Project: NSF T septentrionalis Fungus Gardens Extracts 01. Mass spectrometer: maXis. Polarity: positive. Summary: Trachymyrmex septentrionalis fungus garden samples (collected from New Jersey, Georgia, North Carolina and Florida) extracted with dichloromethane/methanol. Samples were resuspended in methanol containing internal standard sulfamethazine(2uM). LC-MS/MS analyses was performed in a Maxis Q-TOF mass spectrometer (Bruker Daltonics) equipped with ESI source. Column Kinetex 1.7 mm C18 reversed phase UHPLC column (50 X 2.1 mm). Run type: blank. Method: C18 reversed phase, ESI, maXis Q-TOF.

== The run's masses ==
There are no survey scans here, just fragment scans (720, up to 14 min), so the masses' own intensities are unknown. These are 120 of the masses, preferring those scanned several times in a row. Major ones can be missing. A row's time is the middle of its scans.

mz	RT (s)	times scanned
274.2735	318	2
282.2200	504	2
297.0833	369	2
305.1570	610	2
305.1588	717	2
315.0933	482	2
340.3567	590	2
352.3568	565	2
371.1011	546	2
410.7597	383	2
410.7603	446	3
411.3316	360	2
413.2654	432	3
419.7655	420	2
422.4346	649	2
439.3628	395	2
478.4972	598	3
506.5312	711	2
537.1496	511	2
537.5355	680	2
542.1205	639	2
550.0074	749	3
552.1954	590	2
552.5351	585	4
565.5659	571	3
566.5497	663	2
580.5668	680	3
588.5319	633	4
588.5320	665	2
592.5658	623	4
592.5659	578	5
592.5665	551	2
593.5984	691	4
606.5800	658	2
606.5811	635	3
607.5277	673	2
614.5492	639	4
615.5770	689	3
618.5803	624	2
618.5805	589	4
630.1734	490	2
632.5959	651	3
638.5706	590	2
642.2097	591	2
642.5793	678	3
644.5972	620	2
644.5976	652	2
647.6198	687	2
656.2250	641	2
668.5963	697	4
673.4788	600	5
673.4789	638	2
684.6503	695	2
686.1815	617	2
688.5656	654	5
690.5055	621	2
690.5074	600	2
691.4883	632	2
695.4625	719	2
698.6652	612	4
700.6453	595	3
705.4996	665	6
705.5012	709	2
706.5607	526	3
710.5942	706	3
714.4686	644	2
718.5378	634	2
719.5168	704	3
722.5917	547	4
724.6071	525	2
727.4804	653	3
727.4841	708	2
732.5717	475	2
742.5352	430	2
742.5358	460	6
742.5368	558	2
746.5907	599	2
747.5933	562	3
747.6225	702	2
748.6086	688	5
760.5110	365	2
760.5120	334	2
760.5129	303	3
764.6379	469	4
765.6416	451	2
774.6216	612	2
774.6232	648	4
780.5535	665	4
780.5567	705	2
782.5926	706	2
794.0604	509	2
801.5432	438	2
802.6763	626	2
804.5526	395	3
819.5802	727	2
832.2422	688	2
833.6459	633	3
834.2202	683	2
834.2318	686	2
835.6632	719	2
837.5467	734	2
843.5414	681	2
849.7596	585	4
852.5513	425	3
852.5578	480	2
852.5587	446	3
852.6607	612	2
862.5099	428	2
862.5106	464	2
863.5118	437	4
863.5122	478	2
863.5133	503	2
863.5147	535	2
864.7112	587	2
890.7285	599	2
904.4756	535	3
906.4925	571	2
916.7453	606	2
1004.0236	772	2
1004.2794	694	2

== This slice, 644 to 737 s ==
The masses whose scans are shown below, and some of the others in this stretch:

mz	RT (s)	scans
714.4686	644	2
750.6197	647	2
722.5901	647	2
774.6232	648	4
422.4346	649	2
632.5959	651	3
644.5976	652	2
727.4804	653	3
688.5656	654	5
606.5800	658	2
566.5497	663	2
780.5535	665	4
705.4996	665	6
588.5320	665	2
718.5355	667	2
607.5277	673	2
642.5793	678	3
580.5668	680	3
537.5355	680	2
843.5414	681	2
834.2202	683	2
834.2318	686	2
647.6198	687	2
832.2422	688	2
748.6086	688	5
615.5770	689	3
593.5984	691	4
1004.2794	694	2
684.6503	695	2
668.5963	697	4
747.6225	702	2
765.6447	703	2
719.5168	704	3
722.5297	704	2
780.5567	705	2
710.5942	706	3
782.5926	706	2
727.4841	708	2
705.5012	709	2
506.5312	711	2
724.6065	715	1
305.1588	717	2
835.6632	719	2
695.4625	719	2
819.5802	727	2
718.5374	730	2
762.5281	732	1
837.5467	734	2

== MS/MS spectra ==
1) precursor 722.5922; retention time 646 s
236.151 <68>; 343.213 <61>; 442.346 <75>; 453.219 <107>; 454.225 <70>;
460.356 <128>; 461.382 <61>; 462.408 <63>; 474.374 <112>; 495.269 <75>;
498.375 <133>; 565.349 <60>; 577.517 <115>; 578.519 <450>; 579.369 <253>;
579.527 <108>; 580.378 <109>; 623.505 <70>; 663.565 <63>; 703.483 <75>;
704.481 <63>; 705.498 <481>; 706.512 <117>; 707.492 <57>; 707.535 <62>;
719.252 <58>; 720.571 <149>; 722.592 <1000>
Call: Best ion formula, uncertain: C43H80NO7+. A better scan would help confirm this.

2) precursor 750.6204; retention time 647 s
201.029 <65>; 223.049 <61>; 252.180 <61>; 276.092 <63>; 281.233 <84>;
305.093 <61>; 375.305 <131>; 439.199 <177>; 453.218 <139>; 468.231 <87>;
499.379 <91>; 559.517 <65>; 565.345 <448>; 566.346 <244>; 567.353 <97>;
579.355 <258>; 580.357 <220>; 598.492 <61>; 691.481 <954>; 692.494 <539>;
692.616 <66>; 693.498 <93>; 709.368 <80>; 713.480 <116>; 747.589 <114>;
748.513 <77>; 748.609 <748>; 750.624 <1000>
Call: Best ion formula, uncertain: C45H84NO7+. A better scan would help confirm this. Much of the strong signal is not assigned to this ion.

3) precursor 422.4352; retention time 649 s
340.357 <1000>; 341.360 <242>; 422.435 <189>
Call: Best ion formula, uncertain: C28H56NO+. A better scan would help confirm this.
Ranked candidates for C28H55NO [M+H]+:
  N-cyclohexyldocosanamide, CCCCCCCCCCCCCCCCCCCCCC(=O)NC1CCCCC1, p=0.31
  none of these, p=0.69
Peaks:
  422.435 precursor
  340.357 C22H46NO+

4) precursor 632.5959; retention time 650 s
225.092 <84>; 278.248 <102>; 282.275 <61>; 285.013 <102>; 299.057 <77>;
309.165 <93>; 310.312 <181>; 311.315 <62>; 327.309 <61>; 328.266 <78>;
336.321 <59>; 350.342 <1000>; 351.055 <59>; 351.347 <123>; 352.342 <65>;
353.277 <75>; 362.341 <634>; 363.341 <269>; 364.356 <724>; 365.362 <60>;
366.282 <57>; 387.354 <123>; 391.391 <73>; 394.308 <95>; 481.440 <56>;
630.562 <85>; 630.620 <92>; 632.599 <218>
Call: Tentatively the lipid Cer 41:3;O2 (C41H77NO3, [M+H]+).
Peaks:
  632.599 precursor
  364.356 C24H46NO+
  362.341 C24H44NO+
  350.342 C23H44NO+
  278.248 C18H32NO+

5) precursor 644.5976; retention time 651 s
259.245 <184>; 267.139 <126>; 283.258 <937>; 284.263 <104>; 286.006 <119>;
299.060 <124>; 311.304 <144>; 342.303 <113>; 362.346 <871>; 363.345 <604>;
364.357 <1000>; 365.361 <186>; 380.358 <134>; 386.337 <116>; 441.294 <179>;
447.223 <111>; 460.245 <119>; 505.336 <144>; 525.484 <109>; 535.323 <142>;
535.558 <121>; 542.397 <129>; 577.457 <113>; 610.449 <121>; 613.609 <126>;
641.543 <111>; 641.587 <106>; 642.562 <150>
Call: Best ion formula, uncertain: C42H78NO3+. Much of the strong signal is not assigned to this ion.

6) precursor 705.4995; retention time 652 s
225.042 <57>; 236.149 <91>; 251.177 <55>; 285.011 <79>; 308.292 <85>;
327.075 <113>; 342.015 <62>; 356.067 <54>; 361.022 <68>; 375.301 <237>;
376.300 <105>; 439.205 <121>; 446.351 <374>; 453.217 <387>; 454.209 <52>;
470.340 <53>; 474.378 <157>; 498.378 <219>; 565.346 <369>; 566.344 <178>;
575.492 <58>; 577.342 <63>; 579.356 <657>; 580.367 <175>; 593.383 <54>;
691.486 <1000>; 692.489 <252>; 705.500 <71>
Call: Best ion formula, uncertain: C45H70O4P+. A better scan would help confirm this.
Ranked candidates for C45H69O4P [M+H]+:
  tris(2-nonylphenyl) phosphate, CCCCCCCCCc1ccccc1OP(=O)(Oc1ccccc1CCCCCCCCC)Oc1ccccc1CCCCCCCCC, p=0.15
  tris(4-nonylphenyl) phosphate, CCCCCCCCCc1ccc(OP(=O)(Oc2ccc(CCCCCCCCC)cc2)Oc2ccc(CCCCCCCCC)cc2)cc1, p=0.04
  none of these, p=0.81
Peaks:
  705.500 precursor
  691.486 C44H68O4P+
  580.367 C36H53O4P+•
  577.342 C36H50O4P+
  565.346 C35H50O4P+
  453.217 C27H34O4P+
  375.301 C21H44O3P+
  251.177 C12H28O3P+

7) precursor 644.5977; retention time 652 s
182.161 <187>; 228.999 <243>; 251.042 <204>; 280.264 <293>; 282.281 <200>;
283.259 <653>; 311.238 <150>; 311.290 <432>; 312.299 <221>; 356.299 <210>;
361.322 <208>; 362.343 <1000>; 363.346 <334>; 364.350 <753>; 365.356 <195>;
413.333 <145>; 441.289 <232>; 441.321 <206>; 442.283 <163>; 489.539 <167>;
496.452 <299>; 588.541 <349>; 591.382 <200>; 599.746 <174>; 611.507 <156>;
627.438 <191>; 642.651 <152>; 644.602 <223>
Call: Best ion formula, uncertain: C42H78NO3+. Much of the strong signal is not assigned to this ion.

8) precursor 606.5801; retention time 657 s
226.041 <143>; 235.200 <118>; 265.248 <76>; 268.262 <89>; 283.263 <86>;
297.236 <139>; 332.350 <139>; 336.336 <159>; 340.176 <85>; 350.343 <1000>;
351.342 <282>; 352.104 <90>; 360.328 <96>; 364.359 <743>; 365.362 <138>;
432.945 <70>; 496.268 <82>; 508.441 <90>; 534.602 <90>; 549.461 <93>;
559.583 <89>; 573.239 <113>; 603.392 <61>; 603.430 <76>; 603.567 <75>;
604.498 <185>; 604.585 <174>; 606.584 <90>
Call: Best ion formula, uncertain: C39H76NO3+.

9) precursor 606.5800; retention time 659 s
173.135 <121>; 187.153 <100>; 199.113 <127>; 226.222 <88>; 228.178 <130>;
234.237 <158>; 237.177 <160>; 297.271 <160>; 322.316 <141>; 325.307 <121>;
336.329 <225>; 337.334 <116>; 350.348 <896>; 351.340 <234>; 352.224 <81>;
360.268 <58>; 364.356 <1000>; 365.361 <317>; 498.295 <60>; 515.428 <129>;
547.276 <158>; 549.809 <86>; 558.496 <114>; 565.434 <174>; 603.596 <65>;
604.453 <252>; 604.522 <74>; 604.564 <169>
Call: Best ion formula, uncertain: C39H76NO3+. A better scan would help confirm this. Much of the strong signal is not assigned to this ion.

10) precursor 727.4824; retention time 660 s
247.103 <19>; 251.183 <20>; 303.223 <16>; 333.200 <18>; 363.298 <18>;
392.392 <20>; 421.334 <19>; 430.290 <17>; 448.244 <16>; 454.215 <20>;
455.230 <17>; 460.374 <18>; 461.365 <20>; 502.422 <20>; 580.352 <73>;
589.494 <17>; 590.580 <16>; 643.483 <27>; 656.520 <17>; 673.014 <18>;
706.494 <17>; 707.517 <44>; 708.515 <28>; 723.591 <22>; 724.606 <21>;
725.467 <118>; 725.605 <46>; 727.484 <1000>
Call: Best ion formula, uncertain: C45H69NaO4P+. Another ion of the same compound would help confirm this.

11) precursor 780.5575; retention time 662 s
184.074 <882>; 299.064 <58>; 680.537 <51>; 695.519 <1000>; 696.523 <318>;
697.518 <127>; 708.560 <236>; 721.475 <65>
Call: Best ion formula, uncertain: C44H79NO8P+. A better scan would help confirm this.

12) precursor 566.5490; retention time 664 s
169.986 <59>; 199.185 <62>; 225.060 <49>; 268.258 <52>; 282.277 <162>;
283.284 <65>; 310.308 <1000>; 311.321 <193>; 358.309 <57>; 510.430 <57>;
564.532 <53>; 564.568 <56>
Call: Best ion formula, uncertain: C36H72NO3+.

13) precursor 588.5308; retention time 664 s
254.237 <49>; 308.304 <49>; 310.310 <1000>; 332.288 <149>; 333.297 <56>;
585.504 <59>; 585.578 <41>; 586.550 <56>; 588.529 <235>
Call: Likely formula C36H71NO3 ([M+Na]+, ion C36H71NNaO3+). Another ion of the same compound would help confirm this.
Peaks:
  588.529 precursor
  310.310 C20H40NO+

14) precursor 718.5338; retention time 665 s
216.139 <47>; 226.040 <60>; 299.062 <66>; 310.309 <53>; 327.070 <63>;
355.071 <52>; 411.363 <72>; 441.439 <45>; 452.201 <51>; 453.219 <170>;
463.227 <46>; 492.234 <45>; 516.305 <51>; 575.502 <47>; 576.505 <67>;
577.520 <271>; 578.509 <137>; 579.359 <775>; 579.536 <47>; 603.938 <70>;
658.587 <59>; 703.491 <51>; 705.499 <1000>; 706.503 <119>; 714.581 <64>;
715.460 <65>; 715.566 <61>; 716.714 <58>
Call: Best ion formula, uncertain: C39H77NO8P+. A better scan would help confirm this. Much of the strong signal is not assigned to this ion.

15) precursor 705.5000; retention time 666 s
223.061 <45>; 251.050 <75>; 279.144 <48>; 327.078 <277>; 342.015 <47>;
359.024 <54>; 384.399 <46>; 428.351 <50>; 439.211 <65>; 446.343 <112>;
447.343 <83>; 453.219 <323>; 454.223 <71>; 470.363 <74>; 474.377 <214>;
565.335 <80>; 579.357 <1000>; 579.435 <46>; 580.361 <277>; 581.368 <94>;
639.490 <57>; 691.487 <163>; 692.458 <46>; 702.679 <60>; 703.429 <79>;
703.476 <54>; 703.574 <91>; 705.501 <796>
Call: Best ion formula, uncertain: C45H70O4P+.
Ranked candidates for C45H69O4P [M+H]+:
  tris(2-nonylphenyl) phosphate, CCCCCCCCCc1ccccc1OP(=O)(Oc1ccccc1CCCCCCCCC)Oc1ccccc1CCCCCCCCC, p=0.18
  none of these, p=0.82
Peaks:
  705.501 precursor
  691.487 C44H68O4P+
  639.490 C41H68O3P+
  579.357 C36H52O4P+
  453.219 C27H34O4P+
  327.078 C18H16O4P+

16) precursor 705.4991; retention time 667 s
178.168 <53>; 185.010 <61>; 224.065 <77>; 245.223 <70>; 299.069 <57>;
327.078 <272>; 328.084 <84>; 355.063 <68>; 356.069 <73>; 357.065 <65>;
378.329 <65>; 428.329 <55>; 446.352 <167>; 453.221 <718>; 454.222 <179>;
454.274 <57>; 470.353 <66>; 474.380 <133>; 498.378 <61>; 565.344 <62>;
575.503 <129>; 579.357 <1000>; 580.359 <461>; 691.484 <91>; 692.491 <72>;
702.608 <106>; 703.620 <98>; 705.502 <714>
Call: Best ion formula, uncertain: C45H70O4P+. A better scan would help confirm this.

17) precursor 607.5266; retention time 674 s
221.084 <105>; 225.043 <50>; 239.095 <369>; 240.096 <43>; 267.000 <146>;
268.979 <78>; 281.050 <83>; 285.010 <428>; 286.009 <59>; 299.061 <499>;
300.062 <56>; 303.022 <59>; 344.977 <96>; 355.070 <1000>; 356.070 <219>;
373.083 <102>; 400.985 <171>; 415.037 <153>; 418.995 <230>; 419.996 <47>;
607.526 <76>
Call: Reads as siloxane background ion.

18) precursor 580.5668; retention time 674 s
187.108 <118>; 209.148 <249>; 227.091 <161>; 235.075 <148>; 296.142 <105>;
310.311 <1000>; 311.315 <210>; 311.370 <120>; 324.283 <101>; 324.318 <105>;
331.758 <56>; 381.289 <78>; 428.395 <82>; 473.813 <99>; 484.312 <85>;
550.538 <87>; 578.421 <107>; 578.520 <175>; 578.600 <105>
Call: Best ion formula, uncertain: C37H74NO3+.

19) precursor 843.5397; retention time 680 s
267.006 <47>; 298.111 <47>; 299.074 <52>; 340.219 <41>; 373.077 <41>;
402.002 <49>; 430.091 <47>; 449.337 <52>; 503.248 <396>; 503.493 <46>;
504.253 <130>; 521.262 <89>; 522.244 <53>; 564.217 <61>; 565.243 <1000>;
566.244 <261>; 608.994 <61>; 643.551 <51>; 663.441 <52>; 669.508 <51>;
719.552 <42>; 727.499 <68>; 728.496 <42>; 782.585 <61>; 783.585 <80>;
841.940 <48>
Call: Best ion formula, uncertain: C53H71N4O5+.
Ranked candidates for C53H70N4O5 [M+H]+:
  C=CC1=C(C)c2cc3[nH]c(c4c5[nH]c(cc6nc(cc1n2)C(C)=C6CC)c(C)c5C(=O)OC4=O)C(CCC(=O)OCC=C(C)CCCC(C)CCCC(C)CCCC(C)C)C3C, p=0.29
  none of these, p=0.71
Peaks:
  669.508 C43H65N4O2+
  565.243 C33H33N4O5+
  449.337 C26H45N2O4+

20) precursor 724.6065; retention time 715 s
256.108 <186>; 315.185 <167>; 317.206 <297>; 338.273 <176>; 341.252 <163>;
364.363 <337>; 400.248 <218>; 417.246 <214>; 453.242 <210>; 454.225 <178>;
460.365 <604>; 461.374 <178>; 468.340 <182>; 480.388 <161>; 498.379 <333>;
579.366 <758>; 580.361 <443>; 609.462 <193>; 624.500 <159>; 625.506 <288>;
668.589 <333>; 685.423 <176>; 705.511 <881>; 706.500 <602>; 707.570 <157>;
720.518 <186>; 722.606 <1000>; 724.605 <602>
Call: Best ion formula, uncertain: C43H82NO7+. A better scan would help confirm this. Much of the strong signal is not assigned to this ion.

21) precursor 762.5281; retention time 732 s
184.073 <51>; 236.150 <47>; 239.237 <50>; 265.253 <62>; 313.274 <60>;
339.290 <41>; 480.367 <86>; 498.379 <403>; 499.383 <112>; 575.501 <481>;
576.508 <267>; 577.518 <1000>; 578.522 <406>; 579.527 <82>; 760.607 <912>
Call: [M+H]+ of PS 34:1, C40H76NO10P (rule-based lipid annotation). Only the total of carbons and double bonds is known.
Peaks:
  577.518 C37H69O4+
  575.501 C37H67O4+
  498.379 C28H52NO6+
  480.367 C28H50NO5+
  339.290 C21H39O3+
  313.274 C19H37O3+
  265.253 C18H33O+
  239.237 C16H31O+
  236.150 C10H22NO5+

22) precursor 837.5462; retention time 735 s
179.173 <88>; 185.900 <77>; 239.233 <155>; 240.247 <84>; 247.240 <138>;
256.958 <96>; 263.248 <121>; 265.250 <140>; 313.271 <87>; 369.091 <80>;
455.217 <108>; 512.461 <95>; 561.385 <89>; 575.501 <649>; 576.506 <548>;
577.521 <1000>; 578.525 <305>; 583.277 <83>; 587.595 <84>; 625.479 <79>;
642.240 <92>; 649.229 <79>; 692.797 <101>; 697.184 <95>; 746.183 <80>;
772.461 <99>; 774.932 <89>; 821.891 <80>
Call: Likely formula C43H81O13P ([M+H]+, ion C43H82O13P+). Likely class: Glycerophospholipids.
Peaks:
  625.479 C33H70O8P+
  577.521 C37H69O4+
  575.501 C37H67O4+
  455.217 C23H36O7P+

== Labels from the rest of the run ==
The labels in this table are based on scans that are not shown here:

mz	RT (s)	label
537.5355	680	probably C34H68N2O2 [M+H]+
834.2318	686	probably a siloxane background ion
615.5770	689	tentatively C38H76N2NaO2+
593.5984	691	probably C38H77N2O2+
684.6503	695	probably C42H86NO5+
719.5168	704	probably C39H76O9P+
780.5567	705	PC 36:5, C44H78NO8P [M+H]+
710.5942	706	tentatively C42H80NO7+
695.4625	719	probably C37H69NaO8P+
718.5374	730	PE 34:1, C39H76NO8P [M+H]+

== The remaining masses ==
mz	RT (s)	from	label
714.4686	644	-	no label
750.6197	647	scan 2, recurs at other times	tentatively C45H84NO7+ (the spectrum may be mixed) (perhaps background, or a peak's tail)
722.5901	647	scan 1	tentatively C43H80NO7+
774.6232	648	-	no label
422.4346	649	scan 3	tentatively C28H56NO+
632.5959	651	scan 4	tentatively Cer 41:3;O2, C41H77NO3 [M+H]+
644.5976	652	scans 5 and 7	tentatively C42H78NO3+ (the spectrum may be mixed)
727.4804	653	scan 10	tentatively C45H69NaO4P+
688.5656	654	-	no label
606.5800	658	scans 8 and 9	tentatively C39H76NO3+
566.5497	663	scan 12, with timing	probably [M+H]+ of the molecule that gives 588.5320 (C36H71NO3)
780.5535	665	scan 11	tentatively C44H79NO8P+
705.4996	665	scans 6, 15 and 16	tentatively C45H70O4P+
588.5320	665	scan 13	probably C36H71NO3 [M+Na]+
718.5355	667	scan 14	tentatively C39H77NO8P+ (the spectrum may be mixed)
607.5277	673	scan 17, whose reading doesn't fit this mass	no label
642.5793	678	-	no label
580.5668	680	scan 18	tentatively C37H74NO3+
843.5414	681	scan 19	tentatively C53H71N4O5+
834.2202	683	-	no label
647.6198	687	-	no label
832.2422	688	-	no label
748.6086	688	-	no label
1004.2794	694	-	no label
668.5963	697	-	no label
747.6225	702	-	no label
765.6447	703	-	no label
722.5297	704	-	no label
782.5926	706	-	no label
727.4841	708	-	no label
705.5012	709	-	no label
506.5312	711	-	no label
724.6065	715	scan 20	tentatively C43H82NO7+ (the spectrum may be mixed)
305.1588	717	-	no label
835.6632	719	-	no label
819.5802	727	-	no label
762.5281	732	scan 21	PS 34:1, C40H76NO10P [M+H]+
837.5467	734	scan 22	probably C43H81O13P [M+H]+

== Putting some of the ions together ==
- At 665 s, 2 masses probably come from one molecule, C36H71NO3: 588.5320 [M+Na]+ and 566.5497 [M+H]+.